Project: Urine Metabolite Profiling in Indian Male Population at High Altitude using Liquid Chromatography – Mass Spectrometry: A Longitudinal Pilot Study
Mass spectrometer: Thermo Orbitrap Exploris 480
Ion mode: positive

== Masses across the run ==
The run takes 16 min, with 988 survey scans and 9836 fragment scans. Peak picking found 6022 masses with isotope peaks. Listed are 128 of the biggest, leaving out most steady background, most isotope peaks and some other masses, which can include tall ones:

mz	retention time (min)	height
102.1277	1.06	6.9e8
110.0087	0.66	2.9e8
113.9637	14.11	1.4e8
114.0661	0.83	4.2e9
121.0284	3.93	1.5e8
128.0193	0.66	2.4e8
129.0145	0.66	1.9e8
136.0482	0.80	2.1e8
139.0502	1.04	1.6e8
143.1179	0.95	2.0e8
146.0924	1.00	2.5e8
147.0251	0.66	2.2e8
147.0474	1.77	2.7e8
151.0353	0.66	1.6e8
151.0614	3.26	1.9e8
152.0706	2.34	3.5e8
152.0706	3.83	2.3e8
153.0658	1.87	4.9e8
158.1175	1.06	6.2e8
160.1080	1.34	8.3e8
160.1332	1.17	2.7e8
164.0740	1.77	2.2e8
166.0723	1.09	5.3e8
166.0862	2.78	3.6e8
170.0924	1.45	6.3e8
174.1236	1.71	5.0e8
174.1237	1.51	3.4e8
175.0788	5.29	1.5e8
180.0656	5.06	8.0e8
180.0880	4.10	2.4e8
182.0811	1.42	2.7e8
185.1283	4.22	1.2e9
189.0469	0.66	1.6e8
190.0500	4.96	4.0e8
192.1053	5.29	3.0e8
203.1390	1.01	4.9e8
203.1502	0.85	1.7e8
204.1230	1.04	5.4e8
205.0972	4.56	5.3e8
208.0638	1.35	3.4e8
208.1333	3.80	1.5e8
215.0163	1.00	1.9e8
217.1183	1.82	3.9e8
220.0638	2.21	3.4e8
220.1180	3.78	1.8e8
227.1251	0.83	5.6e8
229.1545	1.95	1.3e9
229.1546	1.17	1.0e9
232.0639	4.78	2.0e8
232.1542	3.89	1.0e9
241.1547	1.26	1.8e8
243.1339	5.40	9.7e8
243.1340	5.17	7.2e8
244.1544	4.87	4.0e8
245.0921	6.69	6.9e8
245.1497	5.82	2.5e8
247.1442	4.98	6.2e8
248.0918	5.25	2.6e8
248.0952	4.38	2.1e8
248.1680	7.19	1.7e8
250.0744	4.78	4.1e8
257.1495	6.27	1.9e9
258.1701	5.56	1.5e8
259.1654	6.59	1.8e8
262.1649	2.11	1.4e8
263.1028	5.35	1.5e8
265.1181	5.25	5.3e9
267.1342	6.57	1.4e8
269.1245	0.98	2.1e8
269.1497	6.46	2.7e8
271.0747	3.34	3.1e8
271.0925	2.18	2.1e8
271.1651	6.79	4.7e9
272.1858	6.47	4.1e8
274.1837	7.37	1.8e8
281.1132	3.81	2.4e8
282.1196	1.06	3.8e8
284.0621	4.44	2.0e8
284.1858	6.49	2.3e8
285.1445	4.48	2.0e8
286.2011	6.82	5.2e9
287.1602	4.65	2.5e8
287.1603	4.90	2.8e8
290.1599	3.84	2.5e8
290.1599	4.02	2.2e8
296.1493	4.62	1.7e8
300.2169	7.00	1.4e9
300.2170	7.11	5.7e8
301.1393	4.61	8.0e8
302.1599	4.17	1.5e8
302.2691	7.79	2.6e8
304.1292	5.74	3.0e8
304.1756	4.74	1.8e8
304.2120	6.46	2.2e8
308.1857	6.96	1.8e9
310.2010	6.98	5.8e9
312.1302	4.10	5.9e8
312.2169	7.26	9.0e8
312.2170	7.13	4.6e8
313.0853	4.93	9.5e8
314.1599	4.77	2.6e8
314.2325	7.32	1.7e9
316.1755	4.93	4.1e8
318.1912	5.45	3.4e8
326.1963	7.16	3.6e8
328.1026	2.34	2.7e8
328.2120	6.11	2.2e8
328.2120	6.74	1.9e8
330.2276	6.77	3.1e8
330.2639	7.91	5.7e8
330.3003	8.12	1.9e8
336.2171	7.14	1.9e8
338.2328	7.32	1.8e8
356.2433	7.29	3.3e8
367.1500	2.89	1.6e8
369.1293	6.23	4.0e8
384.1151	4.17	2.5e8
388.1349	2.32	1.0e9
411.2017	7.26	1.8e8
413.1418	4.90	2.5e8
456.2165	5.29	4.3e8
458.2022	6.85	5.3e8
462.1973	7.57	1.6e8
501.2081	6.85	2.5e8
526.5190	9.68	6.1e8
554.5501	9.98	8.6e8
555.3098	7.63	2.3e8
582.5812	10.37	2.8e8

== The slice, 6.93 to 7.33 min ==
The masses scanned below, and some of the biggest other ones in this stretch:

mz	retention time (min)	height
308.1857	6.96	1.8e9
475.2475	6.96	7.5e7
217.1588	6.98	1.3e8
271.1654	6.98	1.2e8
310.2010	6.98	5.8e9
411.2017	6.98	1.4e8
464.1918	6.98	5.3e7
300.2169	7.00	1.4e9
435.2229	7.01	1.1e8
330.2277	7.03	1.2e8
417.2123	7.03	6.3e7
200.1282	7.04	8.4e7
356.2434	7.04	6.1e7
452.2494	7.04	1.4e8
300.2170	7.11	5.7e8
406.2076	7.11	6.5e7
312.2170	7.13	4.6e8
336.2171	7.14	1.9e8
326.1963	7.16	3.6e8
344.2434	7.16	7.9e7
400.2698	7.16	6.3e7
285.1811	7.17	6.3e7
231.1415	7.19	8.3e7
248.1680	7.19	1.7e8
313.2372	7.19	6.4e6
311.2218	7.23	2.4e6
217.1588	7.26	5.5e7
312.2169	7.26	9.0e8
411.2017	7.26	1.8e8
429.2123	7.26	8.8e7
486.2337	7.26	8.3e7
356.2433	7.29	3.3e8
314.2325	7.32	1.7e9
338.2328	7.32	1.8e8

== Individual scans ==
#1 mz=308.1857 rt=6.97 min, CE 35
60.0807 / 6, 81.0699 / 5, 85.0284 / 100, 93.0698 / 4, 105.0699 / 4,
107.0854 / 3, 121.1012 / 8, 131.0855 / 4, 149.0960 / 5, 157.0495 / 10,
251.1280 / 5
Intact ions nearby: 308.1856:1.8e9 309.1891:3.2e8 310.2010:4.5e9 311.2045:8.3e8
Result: The ion is C17H26NO4+. Class: Fatty Acyls.
Peak assignments:
  251.1280 C14H19O4+
  157.0495 C7H9O4+
  149.0960 C10H13O+
  131.0855 C10H11+
  121.1012 C9H13+
  105.0699 C8H9+
  93.0698 C7H9+
  85.0284 C4H5O2+
  81.0699 C6H9+
  60.0807 C3H10N+

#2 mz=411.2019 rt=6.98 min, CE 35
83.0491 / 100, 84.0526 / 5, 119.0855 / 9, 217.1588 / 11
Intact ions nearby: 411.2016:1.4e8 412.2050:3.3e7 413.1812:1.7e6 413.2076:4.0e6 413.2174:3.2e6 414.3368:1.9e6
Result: Best ion formula, uncertain: C21H31O8+.
Peak assignments:
  217.1588 C15H21O+
  119.0855 C9H11+
  83.0491 C5H7O+

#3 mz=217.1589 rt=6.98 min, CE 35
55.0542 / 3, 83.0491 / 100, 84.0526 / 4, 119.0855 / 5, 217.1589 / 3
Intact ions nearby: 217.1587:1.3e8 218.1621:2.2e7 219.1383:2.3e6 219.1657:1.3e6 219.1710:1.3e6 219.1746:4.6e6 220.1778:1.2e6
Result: Comes out with scan 2, whose fragments include this mass, so it may be a piece formed before the scan. Without that clue: The ion is C15H21O+.
Peak assignments:
  217.1589 precursor
  119.0855 C9H11+
  83.0491 C5H7O+

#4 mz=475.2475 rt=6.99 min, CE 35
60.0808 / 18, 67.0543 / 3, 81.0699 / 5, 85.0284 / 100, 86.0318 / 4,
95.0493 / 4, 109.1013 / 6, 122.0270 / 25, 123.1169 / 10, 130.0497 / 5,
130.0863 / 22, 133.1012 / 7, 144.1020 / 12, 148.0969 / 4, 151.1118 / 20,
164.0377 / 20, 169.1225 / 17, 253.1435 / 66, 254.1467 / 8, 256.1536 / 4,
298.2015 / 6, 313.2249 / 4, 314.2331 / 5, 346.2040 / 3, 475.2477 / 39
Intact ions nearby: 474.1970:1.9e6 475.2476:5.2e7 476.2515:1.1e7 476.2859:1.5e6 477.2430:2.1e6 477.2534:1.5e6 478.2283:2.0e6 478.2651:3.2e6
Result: Likely formula C22H38N2O7S ([M+H]+, ion C22H39N2O7S+).
Peak assignments:
  475.2477 precursor
  314.2331 C17H32NO4+
  298.2015 C16H28NO4+
  253.1435 C14H21O4+
  169.1225 C10H17O2+
  164.0377 C5H10NO3S+
  151.1118 C10H15O+
  144.1020 C7H14NO2+
  133.1012 C10H13+
  130.0863 C6H12NO2+
  130.0497 C5H8NO3+
  123.1169 C9H15+
  122.0270 C3H8NO2S+
  109.1013 C8H13+
  85.0284 C4H5O2+
  81.0699 C6H9+
  60.0808 C3H10N+
Possible structures for C22H38N2O7S [M+H]+ (probability):
  CCCCCC=CC(CC(=O)OC(CC(=O)[O-])C[N+](C)(C)C)SCC(NC(C)=O)C(=O)O (in silico): 0.17
  none of these: 0.83

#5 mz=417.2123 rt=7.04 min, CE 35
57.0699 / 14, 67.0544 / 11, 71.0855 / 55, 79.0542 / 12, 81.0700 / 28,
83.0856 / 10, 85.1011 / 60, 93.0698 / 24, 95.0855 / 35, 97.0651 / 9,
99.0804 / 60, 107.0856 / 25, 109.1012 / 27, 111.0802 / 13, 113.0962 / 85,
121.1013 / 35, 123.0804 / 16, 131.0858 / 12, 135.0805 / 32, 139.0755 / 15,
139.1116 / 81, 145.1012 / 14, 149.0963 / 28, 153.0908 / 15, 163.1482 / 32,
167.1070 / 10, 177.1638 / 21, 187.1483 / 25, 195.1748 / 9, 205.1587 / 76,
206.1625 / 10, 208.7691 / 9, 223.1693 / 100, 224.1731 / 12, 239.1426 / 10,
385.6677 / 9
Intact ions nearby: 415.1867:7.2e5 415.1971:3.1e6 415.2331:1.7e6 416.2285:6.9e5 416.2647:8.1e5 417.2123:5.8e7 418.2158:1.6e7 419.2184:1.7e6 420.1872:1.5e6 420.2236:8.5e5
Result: Likely formula C20H32O9 ([M+H]+, ion C20H33O9+).
Peak assignments:
  239.1426 C17H19O+
  223.1693 C14H23O2+
  205.1587 C14H21O+
  195.1748 C13H23O+
  187.1483 C14H19+
  177.1638 C13H21+
  167.1070 C10H15O2+
  163.1482 C12H19+
  153.0908 C9H13O2+
  149.0963 C10H13O+
  145.1012 C11H13+
  139.1116 C9H15O+
  139.0755 C8H11O2+
  135.0805 C9H11O+
  131.0858 C10H11+
  123.0804 C8H11O+
  121.1013 C9H13+
  113.0962 C7H13O+
  111.0802 C7H11O+
  109.1012 C8H13+
  107.0856 C8H11+
  99.0804 C6H11O+
  97.0651 C6H9O+
  95.0855 C7H11+
  93.0698 C7H9+
  85.1011 C6H13+
  83.0856 C6H11+
  81.0700 C6H9+
  79.0542 C6H7+
  71.0855 C5H11+
  67.0544 C5H7+
  57.0699 C4H9+

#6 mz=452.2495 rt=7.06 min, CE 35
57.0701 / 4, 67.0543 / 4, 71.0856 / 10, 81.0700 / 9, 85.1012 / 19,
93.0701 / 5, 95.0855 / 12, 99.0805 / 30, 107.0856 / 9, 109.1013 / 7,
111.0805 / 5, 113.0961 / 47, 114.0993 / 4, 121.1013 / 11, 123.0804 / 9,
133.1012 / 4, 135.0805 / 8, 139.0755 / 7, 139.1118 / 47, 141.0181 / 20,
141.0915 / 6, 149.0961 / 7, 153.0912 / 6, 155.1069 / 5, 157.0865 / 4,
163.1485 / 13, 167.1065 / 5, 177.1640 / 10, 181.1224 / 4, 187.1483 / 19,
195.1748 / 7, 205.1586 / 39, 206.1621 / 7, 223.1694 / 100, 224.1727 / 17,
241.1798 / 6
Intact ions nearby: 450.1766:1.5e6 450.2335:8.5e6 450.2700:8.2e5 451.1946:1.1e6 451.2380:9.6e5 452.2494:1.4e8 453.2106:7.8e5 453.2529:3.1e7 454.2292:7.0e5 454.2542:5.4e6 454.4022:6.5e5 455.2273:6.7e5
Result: Likely formula C20H34O10 ([M+NH4]+, ion C20H38NO10+).
Peak assignments:
  241.1798 C14H25O3+
  223.1694 C14H23O2+
  205.1586 C14H21O+
  195.1748 C13H23O+
  187.1483 C14H19+
  181.1224 C11H17O2+
  177.1640 C13H21+
  167.1065 C10H15O2+
  163.1485 C12H19+
  155.1069 C9H15O2+
  153.0912 C9H13O2+
  149.0961 C10H13O+
  141.0915 C8H13O2+
  141.0181 C6H5O4+
  139.1118 C9H15O+
  139.0755 C8H11O2+
  135.0805 C9H11O+
  133.1012 C10H13+
  123.0804 C8H11O+
  121.1013 C9H13+
  113.0961 C7H13O+
  111.0805 C7H11O+
  109.1013 C8H13+
  107.0856 C8H11+
  99.0805 C6H11O+
  95.0855 C7H11+
  93.0701 C7H9+
  85.1012 C6H13+
  81.0700 C6H9+
  71.0856 C5H11+
  57.0701 C4H9+

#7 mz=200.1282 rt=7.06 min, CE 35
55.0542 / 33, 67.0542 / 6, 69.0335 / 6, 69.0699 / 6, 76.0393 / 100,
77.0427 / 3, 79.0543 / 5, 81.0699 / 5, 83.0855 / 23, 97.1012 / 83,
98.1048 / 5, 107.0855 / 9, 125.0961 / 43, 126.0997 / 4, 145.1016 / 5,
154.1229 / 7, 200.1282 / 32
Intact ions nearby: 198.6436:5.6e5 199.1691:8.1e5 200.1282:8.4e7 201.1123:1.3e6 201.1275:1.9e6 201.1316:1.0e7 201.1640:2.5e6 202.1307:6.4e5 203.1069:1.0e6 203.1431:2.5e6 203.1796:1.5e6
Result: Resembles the [M+H-H2O]+ spectrum of 3-hydroxynonanoyl glycine (CCCCCCC(O)CC(=O)NCC(=O)O, m/z 214.1438); the precursor differs by -CH2. (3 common, 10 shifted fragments) Ion formula C10H18NO3+. The scaffold is a hypothesis.
Peak assignments:
  200.1282 precursor
  154.1229 C9H16NO+
  125.0961 C8H13O+
  107.0855 C8H11+
  97.1012 C7H13+
  83.0855 C6H11+
  81.0699 C6H9+
  79.0543 C6H7+
  76.0393 C2H6NO2+
  69.0699 C5H9+
  69.0335 C4H5O+
  67.0542 C5H7+
  55.0542 C4H7+

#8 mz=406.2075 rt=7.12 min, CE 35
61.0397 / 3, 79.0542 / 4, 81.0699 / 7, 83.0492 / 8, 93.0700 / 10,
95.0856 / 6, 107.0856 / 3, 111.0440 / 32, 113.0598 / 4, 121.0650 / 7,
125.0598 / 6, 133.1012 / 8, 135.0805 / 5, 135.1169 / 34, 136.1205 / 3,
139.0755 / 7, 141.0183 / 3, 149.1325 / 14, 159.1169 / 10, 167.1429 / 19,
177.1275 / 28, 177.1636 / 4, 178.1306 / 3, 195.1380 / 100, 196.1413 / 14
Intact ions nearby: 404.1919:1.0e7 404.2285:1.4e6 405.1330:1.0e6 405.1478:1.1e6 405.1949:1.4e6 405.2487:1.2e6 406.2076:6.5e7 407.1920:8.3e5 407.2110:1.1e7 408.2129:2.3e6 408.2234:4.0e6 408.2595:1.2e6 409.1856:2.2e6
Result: Likely formula C18H28O9 ([M+NH4]+, ion C18H32NO9+).
Peak assignments:
  195.1380 C12H19O2+
  177.1275 C12H17O+
  167.1429 C11H19O+
  159.1169 C12H15+
  149.1325 C11H17+
  139.0755 C8H11O2+
  135.1169 C10H15+
  135.0805 C9H11O+
  133.1012 C10H13+
  125.0598 C7H9O2+
  121.0650 C8H9O+
  111.0440 C6H7O2+
  95.0856 C7H11+
  93.0700 C7H9+
  83.0492 C5H7O+
  81.0699 C6H9+
  79.0542 C6H7+

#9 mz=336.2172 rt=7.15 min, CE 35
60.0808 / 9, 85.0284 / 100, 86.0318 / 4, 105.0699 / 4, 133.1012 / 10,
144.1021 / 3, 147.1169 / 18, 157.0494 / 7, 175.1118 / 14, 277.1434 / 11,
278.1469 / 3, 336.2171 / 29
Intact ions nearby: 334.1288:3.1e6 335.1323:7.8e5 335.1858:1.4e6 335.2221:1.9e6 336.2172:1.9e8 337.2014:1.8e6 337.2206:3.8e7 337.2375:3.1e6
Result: The ion is C19H30NO4+. Class: Fatty Acyls.
Peak assignments:
  336.2171 precursor
  277.1434 C16H21O4+
  175.1118 C12H15O+
  157.0494 C7H9O4+
  147.1169 C11H15+
  133.1012 C10H13+
  85.0284 C4H5O2+
  60.0808 C3H10N+

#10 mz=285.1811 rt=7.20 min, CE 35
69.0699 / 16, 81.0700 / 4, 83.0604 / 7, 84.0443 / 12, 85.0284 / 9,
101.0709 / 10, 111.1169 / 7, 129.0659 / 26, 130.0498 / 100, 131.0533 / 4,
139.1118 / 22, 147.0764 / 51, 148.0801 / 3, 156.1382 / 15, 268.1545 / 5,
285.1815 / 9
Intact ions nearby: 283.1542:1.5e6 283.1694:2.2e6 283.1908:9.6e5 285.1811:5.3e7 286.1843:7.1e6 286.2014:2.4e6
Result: The ion is C14H25N2O4+. Class: Carboxylic acids and derivatives.
Peak assignments:
  285.1815 precursor
  268.1545 C14H22NO4+
  156.1382 C9H18NO+
  147.0764 C5H11N2O3+
  139.1118 C9H15O+
  130.0498 C5H8NO3+
  129.0659 C5H9N2O2+
  111.1169 C8H15+
  101.0709 C4H9N2O+
  85.0284 C4H5O2+
  84.0443 C4H6NO+
  83.0604 C4H7N2+
  69.0699 C5H9+

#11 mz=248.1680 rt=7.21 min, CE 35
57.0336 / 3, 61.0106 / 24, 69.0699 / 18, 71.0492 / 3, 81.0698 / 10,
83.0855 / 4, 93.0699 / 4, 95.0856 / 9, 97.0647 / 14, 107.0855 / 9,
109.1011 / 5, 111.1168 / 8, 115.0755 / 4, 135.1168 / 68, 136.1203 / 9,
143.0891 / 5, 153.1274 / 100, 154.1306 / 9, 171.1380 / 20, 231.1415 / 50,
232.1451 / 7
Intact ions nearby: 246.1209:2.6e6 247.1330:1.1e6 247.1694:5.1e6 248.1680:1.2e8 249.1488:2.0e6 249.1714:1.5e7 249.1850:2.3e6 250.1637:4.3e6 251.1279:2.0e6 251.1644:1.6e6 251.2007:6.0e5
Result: The ion is C12H26NO2S+.
Peak assignments:
  231.1415 C12H23O2S+
  171.1380 C10H19O2+
  153.1274 C10H17O+
  143.0891 C8H15S+
  135.1168 C10H15+
  111.1168 C8H15+
  109.1011 C8H13+
  107.0855 C8H11+
  97.0647 C6H9O+
  95.0856 C7H11+
  93.0699 C7H9+
  83.0855 C6H11+
  81.0698 C6H9+
  69.0699 C5H9+
  61.0106 C2H5S+

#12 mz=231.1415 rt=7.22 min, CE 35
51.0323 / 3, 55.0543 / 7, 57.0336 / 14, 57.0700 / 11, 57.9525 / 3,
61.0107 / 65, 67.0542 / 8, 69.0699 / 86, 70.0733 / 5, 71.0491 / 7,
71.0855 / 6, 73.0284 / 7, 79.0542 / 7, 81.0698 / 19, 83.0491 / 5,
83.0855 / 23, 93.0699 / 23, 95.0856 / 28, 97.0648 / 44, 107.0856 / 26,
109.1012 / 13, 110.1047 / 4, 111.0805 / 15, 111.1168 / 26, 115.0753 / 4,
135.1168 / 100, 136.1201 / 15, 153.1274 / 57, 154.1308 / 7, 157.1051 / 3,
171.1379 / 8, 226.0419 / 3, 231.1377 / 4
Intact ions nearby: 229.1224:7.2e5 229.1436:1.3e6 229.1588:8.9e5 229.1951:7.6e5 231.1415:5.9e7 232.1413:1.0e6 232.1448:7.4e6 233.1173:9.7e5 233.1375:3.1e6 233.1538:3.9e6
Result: Elutes with scan 11, whose fragments include this mass, so it may be a piece broken off in the ion source. From this scan alone: The ion is C12H23O2S+.
Peak assignments:
  171.1379 C10H19O2+
  153.1274 C10H17O+
  135.1168 C10H15+
  111.1168 C8H15+
  111.0805 C7H11O+
  109.1012 C8H13+
  107.0856 C8H11+
  97.0648 C6H9O+
  95.0856 C7H11+
  93.0699 C7H9+
  83.0855 C6H11+
  83.0491 C5H7O+
  81.0698 C6H9+
  79.0542 C6H7+
  73.0284 C3H5O2+
  71.0855 C5H11+
  71.0491 C4H7O+
  69.0699 C5H9+
  67.0542 C5H7+
  61.0107 C2H5S+
  57.0700 C4H9+
  57.0336 C3H5O+
  55.0543 C4H7+

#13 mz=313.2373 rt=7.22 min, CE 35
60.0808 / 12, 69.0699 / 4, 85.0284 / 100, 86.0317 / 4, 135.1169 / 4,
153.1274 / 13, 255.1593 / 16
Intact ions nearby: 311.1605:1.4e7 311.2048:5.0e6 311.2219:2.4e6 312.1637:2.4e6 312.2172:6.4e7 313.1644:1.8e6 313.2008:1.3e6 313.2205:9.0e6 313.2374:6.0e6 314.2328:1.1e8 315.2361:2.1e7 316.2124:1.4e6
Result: The ion is C18H33O4+.
Peak assignments:
  255.1593 C14H23O4+
  153.1274 C10H17O+
  135.1169 C10H15+
  85.0284 C4H5O2+

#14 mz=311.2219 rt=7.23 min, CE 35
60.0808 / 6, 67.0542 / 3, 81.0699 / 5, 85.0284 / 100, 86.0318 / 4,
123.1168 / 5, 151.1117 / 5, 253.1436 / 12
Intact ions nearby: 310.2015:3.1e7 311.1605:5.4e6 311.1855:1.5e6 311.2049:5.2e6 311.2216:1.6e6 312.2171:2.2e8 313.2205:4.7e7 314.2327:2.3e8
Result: The ion is C18H31O4+.
Peak assignments:
  253.1436 C14H21O4+
  151.1117 C10H15O+
  123.1168 C9H15+
  85.0284 C4H5O2+
  81.0699 C6H9+

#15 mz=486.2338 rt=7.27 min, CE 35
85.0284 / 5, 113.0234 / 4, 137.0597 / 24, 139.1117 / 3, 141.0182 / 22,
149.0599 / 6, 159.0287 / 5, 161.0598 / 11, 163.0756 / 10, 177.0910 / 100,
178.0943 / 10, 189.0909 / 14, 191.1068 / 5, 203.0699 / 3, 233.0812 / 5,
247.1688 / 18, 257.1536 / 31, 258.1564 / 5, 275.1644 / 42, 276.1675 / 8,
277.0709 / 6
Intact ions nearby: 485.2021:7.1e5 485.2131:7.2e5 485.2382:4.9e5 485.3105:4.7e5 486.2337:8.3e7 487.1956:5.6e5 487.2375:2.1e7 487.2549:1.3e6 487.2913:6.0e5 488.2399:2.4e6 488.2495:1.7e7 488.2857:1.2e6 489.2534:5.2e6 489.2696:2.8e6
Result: Likely formula C23H32O10 ([M+NH4]+, ion C23H36NO10+).
Peak assignments:
  275.1644 C17H23O3+
  257.1536 C17H21O2+
  247.1688 C16H23O2+
  233.0812 C13H13O4+
  191.1068 C12H15O2+
  189.0909 C12H13O2+
  177.0910 C11H13O2+
  163.0756 C10H11O2+
  161.0598 C10H9O2+
  159.0287 C6H7O5+
  149.0599 C9H9O2+
  141.0182 C6H5O4+
  137.0597 C8H9O2+
  85.0284 C4H5O2+

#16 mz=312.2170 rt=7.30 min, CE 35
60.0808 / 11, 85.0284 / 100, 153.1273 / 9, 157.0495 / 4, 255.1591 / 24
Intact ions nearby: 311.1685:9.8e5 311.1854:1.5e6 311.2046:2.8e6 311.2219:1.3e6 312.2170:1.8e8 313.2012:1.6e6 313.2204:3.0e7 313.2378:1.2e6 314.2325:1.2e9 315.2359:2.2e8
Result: The ion is C17H30NO4+. Class: Fatty Acyls.
Peak assignments:
  255.1591 C14H23O4+
  157.0495 C7H9O4+
  153.1273 C10H17O+
  85.0284 C4H5O2+
  60.0808 C3H10N+

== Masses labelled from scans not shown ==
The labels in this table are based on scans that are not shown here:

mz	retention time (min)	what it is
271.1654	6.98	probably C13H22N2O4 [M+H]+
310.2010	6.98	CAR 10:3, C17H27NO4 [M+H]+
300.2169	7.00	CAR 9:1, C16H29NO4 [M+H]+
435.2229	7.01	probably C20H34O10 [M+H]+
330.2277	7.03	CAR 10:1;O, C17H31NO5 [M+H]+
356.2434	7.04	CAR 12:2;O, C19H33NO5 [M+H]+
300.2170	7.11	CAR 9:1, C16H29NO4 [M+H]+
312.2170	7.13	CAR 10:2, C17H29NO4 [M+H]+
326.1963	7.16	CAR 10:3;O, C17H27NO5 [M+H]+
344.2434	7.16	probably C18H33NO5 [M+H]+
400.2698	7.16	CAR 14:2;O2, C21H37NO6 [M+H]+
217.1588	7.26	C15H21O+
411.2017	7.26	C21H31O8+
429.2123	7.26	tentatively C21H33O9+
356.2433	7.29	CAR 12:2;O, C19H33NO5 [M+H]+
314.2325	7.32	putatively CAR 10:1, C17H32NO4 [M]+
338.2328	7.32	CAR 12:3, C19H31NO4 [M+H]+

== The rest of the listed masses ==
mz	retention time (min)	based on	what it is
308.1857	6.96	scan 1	C17H26NO4+
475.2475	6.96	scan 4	probably C22H38N2O7S [M+H]+
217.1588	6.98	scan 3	C15H21O+
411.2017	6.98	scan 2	tentatively C21H31O8+
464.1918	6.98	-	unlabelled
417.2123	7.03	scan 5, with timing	probably [M+H-H2O]+ of the molecule that gives 452.2494 (C20H34O10)
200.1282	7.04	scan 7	C10H18NO3+
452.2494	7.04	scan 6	probably C20H34O10 [M+NH4]+
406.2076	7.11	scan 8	probably C18H28O9 [M+NH4]+
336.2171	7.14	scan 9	C19H30NO4+
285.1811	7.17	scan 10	C14H25N2O4+
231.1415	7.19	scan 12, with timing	C12H23O2S+, probably an in-source fragment of the molecule that gives 248.1680 (C12H26NO2S+)
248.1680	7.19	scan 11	C12H26NO2S+
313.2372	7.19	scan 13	C18H33O4+
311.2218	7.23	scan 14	C18H31O4+
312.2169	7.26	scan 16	C17H30NO4+
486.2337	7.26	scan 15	probably C23H32O10 [M+NH4]+

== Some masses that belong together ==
- At 7.04 min, 2 masses probably come from one molecule, C20H34O10: 452.2494 [M+NH4]+ and 417.2123 [M+H-H2O]+.